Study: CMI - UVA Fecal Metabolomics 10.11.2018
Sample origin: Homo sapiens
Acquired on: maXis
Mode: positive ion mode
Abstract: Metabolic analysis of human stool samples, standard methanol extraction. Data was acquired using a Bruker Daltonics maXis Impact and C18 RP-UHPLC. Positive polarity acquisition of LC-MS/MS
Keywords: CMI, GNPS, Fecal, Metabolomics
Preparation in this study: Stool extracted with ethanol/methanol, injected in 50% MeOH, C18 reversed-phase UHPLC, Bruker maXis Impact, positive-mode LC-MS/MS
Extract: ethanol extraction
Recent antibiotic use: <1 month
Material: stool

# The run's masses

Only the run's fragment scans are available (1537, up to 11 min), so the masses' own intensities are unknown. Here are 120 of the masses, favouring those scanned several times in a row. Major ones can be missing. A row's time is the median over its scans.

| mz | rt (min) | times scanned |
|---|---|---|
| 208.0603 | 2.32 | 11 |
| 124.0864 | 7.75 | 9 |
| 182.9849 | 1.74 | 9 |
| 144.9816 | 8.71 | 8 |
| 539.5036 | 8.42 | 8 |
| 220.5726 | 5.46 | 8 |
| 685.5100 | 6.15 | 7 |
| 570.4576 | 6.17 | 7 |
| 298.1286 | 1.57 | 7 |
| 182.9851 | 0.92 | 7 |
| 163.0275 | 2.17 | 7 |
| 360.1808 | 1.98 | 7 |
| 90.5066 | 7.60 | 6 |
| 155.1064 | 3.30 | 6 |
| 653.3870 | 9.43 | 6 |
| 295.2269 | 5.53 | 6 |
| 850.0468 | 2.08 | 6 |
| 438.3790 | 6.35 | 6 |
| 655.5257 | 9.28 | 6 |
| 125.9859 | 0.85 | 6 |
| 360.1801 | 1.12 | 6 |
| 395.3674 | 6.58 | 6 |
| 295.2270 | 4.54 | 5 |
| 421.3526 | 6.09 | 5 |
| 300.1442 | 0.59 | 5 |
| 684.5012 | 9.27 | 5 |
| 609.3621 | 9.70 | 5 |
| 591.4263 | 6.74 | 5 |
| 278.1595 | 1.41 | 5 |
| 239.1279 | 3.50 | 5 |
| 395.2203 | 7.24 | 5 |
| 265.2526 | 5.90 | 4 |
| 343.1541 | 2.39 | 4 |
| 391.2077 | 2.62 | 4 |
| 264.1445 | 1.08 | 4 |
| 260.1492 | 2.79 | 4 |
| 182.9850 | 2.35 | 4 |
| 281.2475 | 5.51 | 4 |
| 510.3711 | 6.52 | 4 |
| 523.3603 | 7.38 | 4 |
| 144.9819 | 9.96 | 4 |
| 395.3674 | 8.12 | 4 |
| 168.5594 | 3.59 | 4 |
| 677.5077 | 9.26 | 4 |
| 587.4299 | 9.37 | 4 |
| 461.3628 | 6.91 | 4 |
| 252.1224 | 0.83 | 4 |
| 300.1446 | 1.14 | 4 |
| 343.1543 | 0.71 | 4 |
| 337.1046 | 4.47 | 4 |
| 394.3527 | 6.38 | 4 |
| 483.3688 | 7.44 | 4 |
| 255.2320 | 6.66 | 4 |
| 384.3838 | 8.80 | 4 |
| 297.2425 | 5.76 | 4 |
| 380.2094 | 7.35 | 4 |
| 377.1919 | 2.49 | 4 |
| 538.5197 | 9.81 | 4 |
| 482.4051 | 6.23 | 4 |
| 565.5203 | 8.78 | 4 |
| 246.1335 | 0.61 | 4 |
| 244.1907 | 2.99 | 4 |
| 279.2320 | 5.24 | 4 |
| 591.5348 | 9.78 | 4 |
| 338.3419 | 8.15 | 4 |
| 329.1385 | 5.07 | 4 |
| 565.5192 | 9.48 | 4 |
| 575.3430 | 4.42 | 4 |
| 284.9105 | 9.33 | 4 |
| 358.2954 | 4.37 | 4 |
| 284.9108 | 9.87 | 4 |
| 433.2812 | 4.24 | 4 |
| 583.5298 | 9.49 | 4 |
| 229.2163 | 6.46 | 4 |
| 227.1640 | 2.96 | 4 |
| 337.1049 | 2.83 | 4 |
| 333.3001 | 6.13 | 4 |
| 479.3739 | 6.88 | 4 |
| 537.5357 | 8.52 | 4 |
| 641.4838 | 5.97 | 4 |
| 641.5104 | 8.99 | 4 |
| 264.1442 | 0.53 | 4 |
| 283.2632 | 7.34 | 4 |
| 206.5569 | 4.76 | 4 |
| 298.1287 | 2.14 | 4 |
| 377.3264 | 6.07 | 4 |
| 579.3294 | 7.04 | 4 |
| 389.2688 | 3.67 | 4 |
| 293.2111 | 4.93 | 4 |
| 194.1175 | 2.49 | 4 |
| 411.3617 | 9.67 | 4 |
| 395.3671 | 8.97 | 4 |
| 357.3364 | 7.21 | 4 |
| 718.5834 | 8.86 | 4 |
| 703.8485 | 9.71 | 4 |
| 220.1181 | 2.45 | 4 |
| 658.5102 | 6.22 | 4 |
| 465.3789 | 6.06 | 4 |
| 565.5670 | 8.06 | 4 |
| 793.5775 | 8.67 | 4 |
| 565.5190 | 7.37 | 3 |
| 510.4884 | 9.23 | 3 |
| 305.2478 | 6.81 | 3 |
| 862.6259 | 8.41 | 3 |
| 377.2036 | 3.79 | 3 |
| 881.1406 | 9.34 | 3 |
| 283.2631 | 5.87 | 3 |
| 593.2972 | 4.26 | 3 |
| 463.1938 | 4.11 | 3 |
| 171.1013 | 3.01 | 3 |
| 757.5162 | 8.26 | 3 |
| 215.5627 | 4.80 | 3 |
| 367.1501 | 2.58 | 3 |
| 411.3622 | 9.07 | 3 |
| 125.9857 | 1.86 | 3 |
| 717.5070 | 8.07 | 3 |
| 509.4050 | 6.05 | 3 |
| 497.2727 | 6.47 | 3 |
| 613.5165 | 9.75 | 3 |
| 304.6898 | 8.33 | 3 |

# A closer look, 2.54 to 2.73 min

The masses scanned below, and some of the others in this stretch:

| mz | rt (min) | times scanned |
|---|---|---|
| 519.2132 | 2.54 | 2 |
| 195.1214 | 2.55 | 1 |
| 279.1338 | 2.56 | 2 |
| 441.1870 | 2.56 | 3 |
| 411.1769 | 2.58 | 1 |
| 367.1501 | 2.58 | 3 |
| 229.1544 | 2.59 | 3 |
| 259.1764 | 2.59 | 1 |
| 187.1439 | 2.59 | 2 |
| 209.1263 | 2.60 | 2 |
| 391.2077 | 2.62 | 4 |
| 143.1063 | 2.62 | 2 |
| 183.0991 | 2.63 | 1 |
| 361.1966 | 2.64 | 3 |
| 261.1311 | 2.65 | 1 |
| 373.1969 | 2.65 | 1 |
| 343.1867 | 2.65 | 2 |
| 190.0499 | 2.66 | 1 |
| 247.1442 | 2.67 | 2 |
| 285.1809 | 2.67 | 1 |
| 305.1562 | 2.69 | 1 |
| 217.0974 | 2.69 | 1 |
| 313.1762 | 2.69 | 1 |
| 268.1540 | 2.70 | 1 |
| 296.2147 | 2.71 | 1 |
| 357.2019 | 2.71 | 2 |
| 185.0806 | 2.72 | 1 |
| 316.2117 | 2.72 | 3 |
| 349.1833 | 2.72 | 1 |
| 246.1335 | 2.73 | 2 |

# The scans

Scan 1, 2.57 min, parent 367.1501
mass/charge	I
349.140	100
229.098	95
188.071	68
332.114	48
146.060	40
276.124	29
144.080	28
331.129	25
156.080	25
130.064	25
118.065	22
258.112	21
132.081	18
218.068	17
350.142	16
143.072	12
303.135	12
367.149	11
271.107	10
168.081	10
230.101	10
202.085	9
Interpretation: Likely 1-beta-D-Glucopyranosyl-L-tryptophan, NC(Cc1cn(C2OC(CO)C(O)C(O)C2O)c2ccccc12)C(=O)O or a close isomer (C17H22N2O7, [M+H]+). Estimated probability 0.84.
Fragment ions: m/z 367.149 precursor; m/z 349.140 C17H21N2O6+; m/z 331.129 C17H19N2O5+; m/z 271.107 C15H15N2O3+; m/z 258.112 C15H16NO3+; m/z 229.098 C13H13N2O2+; m/z 218.068 C11H10N2O3+•; m/z 202.085 C12H12NO2+; m/z 188.071 C11H10NO2+; m/z 168.081 C12H10N+; m/z 156.080 C11H10N+; m/z 146.060 C9H8NO+; m/z 144.080 C10H10N+; m/z 143.072 C10H9N+•; m/z 132.081 C9H10N+; m/z 130.064 C9H8N+; m/z 118.065 C8H8N+

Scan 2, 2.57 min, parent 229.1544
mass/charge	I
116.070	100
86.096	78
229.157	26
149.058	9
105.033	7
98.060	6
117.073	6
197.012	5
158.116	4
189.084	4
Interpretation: Ion C11H21N2O3+, likely [M+H]+ of C11H20N2O3; structure open. Estimated probability 0.92. Likely class: Carboxylic acids and derivatives.
Fragment ions: m/z 229.157 precursor; m/z 116.070 C5H10NO2+; m/z 105.033 C7H5O+; m/z 98.060 C5H8NO+; m/z 86.096 C5H12N+
Chance of each structure for C11H20N2O3 [M+H]+: H-Ile-Pro-OH, CCC(C)C(N)C(=O)N1CCCC1C(=O)O: 9%; Leucylproline, CC(C)CC(N)C(=O)N1CCCC1C(=O)O: 8%; other: 83%

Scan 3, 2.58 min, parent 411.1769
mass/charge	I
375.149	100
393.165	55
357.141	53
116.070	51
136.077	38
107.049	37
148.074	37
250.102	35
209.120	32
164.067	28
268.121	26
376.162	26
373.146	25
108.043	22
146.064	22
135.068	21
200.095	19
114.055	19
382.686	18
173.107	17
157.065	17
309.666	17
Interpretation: Losses from the precursor: H2O to 393.165. Low-mass fragments fit 173.107 C11H13N2+, 116.070 C5H10NO2+, 114.055 C5H8NO2+.

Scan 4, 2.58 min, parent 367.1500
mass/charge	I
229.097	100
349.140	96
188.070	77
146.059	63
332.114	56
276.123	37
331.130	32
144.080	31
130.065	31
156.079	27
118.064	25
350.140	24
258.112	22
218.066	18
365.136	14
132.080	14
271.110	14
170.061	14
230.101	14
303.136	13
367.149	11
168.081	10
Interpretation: Likely 1-beta-D-Glucopyranosyl-L-tryptophan, NC(Cc1cn(C2OC(CO)C(O)C(O)C2O)c2ccccc12)C(=O)O or a close isomer (C17H22N2O7, [M+H]+). Estimated probability 0.84.
Fragment ions: m/z 367.149 precursor; m/z 349.140 C17H21N2O6+; m/z 332.114 C17H18NO6+; m/z 276.123 C15H18NO4+; m/z 258.112 C15H16NO3+; m/z 229.097 C13H13N2O2+; m/z 218.066 C8H12NO6+; m/z 188.070 C11H10NO2+; m/z 170.061 C11H8NO+; m/z 168.081 C12H10N+; m/z 146.059 C9H8NO+; m/z 144.080 C10H10N+; m/z 132.080 C9H10N+; m/z 130.065 C9H8N+; m/z 118.064 C8H8N+

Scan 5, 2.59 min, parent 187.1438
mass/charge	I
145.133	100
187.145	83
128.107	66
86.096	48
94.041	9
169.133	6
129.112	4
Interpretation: Best structure, with high confidence: N-(5-acetamidopentyl)acetamide, CC(=O)NCCCCCNC(C)=O (C9H18N2O2, [M+H]+). Estimated probability 0.98. Likely class: Carboxylic acids and derivatives.
Fragment ions: m/z 187.145 precursor; m/z 169.133 C9H17N2O+; m/z 145.133 C7H17N2O+; m/z 128.107 C7H14NO+ from *CCCCCNC(C)=O; m/z 86.096 C5H12N+
Chance of each structure for C9H18N2O2 [M+H]+: N-(5-acetamidopentyl)acetamide, CC(=O)NCCCCCNC(C)=O: 98%; other: 2%

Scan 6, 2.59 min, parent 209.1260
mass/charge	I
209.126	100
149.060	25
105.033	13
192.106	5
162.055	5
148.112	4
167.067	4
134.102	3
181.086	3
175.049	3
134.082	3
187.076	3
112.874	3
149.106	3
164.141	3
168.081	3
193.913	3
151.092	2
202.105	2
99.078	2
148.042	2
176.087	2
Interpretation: Elutes with scan 5, and together they fit one molecule, C9H18N2O2, as [M+H]+ there and [M+Na]+ here. That would make the ion C9H18N2NaO2+.

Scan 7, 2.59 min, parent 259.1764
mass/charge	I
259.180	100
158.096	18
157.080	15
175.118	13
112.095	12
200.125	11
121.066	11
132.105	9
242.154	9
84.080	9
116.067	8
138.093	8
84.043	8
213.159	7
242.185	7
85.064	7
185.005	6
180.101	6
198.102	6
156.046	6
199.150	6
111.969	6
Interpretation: Low-mass fragments fit 85.064 C5H9O+.

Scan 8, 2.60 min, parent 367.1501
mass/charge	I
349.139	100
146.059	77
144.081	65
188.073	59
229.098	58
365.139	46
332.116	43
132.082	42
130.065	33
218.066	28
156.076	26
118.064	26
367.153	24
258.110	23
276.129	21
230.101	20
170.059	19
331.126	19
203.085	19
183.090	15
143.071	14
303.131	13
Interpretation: Ion C17H23N2O7+, likely [M+H]+ of C17H22N2O7; structure open. This scan alone may not settle the call. Estimated probability 0.76.
Fragment ions: m/z 367.153 precursor; m/z 349.139 C17H21N2O6+; m/z 303.131 C13H21NO7+•; m/z 258.110 C12H18O6+•; m/z 218.066 C8H12NO6+; m/z 203.085 C16H11+; m/z 146.059 C9H8NO+; m/z 144.081 C10H10N+; m/z 143.071 C7H11O3+; m/z 130.065 C9H8N+; m/z 118.064 C8H8N+
Chance of each structure for C17H22N2O7 [M+H]+: 1-beta-D-Glucopyranosyl-L-tryptophan, NC(Cc1cn(C2OC(CO)C(O)C(O)C2O)c2ccccc12)C(=O)O: 12%; O=C(O)C(Cc1c[nH]c2ccccc12)NCC(=O)C(O)C(O)C(O)CO: 10%; O=C(O)C(Cc1c[nH]c2ccccc12)NC1(CO)OC(CO)C(O)C1O: 6%; N-(1-Deoxy-1-fructosyl)tryptophan, O=C(O)C(Cc1c[nH]c2ccccc12)NCC1(O)OC(CO)C(O)C1O: 5%; O=C(O)C(Cc1c[nH]c2ccccc12)NC1(CO)OCC(O)C(O)C1O: 4%; other: 63%

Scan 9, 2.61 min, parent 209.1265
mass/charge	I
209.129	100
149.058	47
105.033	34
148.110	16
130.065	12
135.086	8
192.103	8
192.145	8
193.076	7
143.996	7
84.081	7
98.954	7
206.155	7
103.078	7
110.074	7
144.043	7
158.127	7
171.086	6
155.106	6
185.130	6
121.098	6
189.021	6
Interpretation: Elutes with scan 5, and together they fit one molecule, C9H18N2O2, as [M+H]+ there and [M+Na]+ here. Without that clue: Low-mass fragments fit 84.081 C5H10N+.

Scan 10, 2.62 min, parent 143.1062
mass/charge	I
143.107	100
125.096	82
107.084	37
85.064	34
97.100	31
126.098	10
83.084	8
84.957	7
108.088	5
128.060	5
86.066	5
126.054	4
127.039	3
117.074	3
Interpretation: Ion C8H15O2+, likely [M+H]+ of C8H14O2; structure open. This scan alone may not settle the call. Estimated probability 0.74.
Fragment ions: m/z 143.107 precursor; m/z 125.096 C8H13O+; m/z 97.100 C7H13+; m/z 85.064 C5H9O+

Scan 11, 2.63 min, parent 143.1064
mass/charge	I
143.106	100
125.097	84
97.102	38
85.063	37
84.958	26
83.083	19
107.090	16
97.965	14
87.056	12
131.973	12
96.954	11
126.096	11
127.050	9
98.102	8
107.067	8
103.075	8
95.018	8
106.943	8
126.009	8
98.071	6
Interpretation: Ion C8H15O2+, likely [M+H]+ of C8H14O2; structure open.

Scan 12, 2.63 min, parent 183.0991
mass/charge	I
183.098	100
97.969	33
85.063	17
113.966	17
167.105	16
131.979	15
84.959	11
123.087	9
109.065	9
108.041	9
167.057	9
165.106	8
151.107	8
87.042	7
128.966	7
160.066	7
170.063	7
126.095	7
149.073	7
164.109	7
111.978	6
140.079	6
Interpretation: Unknown.

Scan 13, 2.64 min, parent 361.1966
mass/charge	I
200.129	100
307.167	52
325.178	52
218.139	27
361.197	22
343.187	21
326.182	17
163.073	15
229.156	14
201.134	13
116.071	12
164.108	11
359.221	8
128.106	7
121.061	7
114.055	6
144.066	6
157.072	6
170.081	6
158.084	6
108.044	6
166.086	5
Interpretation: Ion formula C16H29N2O7+; adduct and structure open. This scan alone may not settle the call.

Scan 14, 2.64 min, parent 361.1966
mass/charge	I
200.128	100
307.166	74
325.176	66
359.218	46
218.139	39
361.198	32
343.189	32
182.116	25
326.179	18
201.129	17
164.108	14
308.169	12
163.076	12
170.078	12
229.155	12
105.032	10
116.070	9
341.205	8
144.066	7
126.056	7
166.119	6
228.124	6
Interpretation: Ion C16H29N2O7+, likely [M+H]+ of C16H28N2O7; structure open. Estimated probability 0.83. Likely class: Carboxylic acids and derivatives. This scan alone may not settle the call.
Fragment ions: m/z 361.198 precursor; m/z 325.176 C16H25N2O5+; m/z 307.166 C16H23N2O4+; m/z 218.139 C10H20NO4+; m/z 200.128 C10H18NO3+; m/z 163.076 C10H11O2+; m/z 144.066 C6H10NO3+; m/z 116.070 C5H10NO2+

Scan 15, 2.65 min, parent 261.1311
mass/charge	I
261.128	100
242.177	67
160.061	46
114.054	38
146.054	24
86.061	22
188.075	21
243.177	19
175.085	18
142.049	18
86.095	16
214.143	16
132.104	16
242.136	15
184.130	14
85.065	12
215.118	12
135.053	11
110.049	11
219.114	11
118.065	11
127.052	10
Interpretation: Low-mass fragments fit 118.065 C8H8N+, 85.065 C5H9O+.

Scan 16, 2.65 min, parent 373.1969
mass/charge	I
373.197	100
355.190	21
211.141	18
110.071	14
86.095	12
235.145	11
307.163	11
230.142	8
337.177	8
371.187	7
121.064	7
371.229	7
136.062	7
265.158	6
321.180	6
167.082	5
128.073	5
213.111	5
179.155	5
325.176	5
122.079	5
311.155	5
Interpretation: Ion formula C17H29N2O7+; adduct and structure open. This ion alone may not settle the call.

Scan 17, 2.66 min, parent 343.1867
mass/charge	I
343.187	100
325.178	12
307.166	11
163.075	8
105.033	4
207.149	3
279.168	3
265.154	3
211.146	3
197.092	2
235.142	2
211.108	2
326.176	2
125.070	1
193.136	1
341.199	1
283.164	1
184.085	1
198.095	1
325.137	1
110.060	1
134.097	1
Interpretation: Elutes with scan 14, and together they fit one molecule, C16H28N2O7, as [M+H]+ there and [M+H-H2O]+ here. The ion is then C16H27N2O6+.
Fragment ions: m/z 343.187 precursor; m/z 307.166 C16H23N2O4+; m/z 283.164 C14H23N2O4+; m/z 279.168 C15H23N2O3+; m/z 265.154 C14H21N2O3+; m/z 235.142 C13H19N2O2+; m/z 211.108 C10H15N2O3+; m/z 207.149 C12H19N2O+; m/z 197.092 C9H13N2O3+; m/z 163.075 C10H11O2+; m/z 134.097 C9H12N+; m/z 125.070 C6H9N2O+; m/z 110.060 C6H8NO+; m/z 105.033 C7H5O+

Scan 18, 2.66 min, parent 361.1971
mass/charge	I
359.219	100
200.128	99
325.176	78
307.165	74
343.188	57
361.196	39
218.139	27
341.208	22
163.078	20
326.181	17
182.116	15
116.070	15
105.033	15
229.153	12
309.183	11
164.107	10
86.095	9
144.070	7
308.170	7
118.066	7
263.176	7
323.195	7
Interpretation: Ion C16H29N2O7+, likely [M+H]+ of C16H28N2O7; structure open. This scan alone may not settle the call. Estimated probability 0.83.
Fragment ions: m/z 361.196 precursor; m/z 325.176 C16H25N2O5+; m/z 307.165 C16H23N2O4+; m/z 263.176 C15H23N2O2+; m/z 218.139 C10H20NO4+; m/z 200.128 C10H18NO3+; m/z 164.107 C10H14NO+; m/z 116.070 C5H10NO2+; m/z 105.033 C7H5O+; m/z 86.095 C5H12N+

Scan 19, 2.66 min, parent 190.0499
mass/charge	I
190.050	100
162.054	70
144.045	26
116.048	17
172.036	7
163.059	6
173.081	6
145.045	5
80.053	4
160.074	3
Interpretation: [M+H]+ of C10H7NO3; best candidate, uncertain: Kynurenic acid, O=C(O)c1cc(=O)c2ccccc2[nH]1. This scan alone may not settle the call. Estimated probability 0.54.
Fragment ions: m/z 190.050 precursor; m/z 162.054 C9H8NO2+; m/z 144.045 C9H6NO+; m/z 116.048 C8H6N+
Chance of each structure for C10H7NO3 [M+H]+: Kynurenic acid, O=C(O)c1cc(=O)c2ccccc2[nH]1: 54%; 8-hydroxy-2-quinolinecarboxylic acid, O=C(O)c1ccc2cccc(O)c2n1: 10%; other: 36%

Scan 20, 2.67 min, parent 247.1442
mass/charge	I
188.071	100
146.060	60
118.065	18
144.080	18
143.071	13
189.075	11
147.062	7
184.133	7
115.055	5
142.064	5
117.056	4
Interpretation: Ion formula C14H19N2O2+; adduct and structure open. This scan alone may not settle the call.

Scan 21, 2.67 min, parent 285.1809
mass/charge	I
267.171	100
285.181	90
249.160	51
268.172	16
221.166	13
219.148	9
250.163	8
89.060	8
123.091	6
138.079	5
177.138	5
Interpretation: Ion C14H25N2O4+, likely [M+H]+ of C14H24N2O4; structure open. Estimated probability 0.88.
Fragment ions: m/z 285.181 precursor; m/z 267.171 C14H23N2O3+; m/z 249.160 C14H21N2O2+; m/z 219.148 C13H19N2O+; m/z 177.138 C11H17N2+; m/z 123.091 C7H11N2+

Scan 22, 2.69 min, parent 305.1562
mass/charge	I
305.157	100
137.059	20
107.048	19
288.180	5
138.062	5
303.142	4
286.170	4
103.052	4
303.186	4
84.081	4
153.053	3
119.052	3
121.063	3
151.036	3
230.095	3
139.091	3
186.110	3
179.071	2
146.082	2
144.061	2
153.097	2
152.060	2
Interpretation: Low-mass fragments fit 84.081 C5H10N+. Often a marker: 84.081 (lysine or pipecolate immonium); isomers are possible.

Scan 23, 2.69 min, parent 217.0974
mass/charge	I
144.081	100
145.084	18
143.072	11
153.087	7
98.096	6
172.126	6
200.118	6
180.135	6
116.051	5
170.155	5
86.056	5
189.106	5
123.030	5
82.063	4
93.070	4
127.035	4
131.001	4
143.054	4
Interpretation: Ion C12H13N2O2+, likely [M+H]+ of C12H12N2O2; structure open. Estimated probability 0.91. Likely class: Indoles and derivatives.
Fragment ions: m/z 144.081 C10H10N+; m/z 143.072 C10H9N+•; m/z 93.070 C7H9+
Chance of each structure for C12H12N2O2 [M+H]+: N-[2-(1H-indol-3-yl)ethyl]-2-oxoacetamide, O=CC(=O)NCCc1c[nH]c2ccccc12: 7%; O=C(O)C1CCC2=Nc3ccccc3CN21: 6%; other: 87%

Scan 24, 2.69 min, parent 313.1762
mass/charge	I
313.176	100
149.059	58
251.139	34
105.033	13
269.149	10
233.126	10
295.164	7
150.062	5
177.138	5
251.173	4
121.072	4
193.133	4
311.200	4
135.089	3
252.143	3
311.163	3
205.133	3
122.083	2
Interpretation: Tentative formulas, best first: C15H25N2O5+, score 0.85. Top candidate: [M+H]+ of C15H24N2O5. If C15H25N2O5+: fragment formulas: 295.164 C15H23N2O4+, 269.149 C13H21N2O4+, 251.139 C13H19N2O3+, 205.133 C12H17N2O+, 193.133 C11H17N2O+, 177.138 C11H17N2+, 149.059 C9H9O2+, 105.033 C7H5O+.

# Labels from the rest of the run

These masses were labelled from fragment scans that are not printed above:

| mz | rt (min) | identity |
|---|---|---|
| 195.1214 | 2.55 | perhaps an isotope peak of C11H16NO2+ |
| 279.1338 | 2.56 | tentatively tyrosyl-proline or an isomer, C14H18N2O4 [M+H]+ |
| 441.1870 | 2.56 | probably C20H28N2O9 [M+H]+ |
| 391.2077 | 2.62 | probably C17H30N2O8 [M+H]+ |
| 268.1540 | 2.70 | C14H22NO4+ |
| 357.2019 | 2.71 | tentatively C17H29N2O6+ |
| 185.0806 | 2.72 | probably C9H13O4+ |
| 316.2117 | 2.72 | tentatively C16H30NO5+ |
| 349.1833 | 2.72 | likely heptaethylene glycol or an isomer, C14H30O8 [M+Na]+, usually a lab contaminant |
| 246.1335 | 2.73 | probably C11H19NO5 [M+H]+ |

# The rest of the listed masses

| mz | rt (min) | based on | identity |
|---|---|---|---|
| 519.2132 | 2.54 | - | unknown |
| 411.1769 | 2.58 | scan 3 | unknown |
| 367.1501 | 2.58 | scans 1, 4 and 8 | likely 1-beta-D-Glucopyranosyl-L-tryptophan or an isomer, C17H22N2O7 [M+H]+ |
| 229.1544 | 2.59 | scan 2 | probably C11H20N2O3 [M+H]+ |
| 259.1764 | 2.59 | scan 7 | unknown |
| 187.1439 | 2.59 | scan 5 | N-(5-acetamidopentyl)acetamide, C9H18N2O2 [M+H]+ |
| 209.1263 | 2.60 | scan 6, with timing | probably [M+Na]+ of the molecule that gives 187.1439 (N-(5-acetamidopentyl)acetamide) |
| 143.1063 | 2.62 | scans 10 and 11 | probably C8H14O2 [M+H]+ |
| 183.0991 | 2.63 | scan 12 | unknown |
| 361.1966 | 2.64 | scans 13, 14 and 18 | probably C16H28N2O7 [M+H]+ |
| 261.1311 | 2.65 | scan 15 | unknown |
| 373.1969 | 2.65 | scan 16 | probably C17H29N2O7+ |
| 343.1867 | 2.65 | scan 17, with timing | probably [M+H-H2O]+ of the molecule that gives 361.1966 (C16H28N2O7) |
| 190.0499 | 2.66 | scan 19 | tentatively Kynurenic acid, C10H7NO3 [M+H]+ |
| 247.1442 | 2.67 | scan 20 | probably C14H19N2O2+ |
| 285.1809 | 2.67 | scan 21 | probably C14H24N2O4 [M+H]+ |
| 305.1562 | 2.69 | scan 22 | unknown |
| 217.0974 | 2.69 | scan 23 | probably C12H12N2O2 [M+H]+ |
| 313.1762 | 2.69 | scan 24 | unknown |
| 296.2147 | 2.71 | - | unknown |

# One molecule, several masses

- At 2.59 min, 2 masses probably come from one molecule, N-(5-acetamidopentyl)acetamide (C9H18N2O2): 187.1439 [M+H]+ and 209.1263 [M+Na]+.
- At 2.64 min, 2 masses probably come from one molecule, C16H28N2O7: 361.1966 [M+H]+ and 343.1867 [M+H-H2O]+.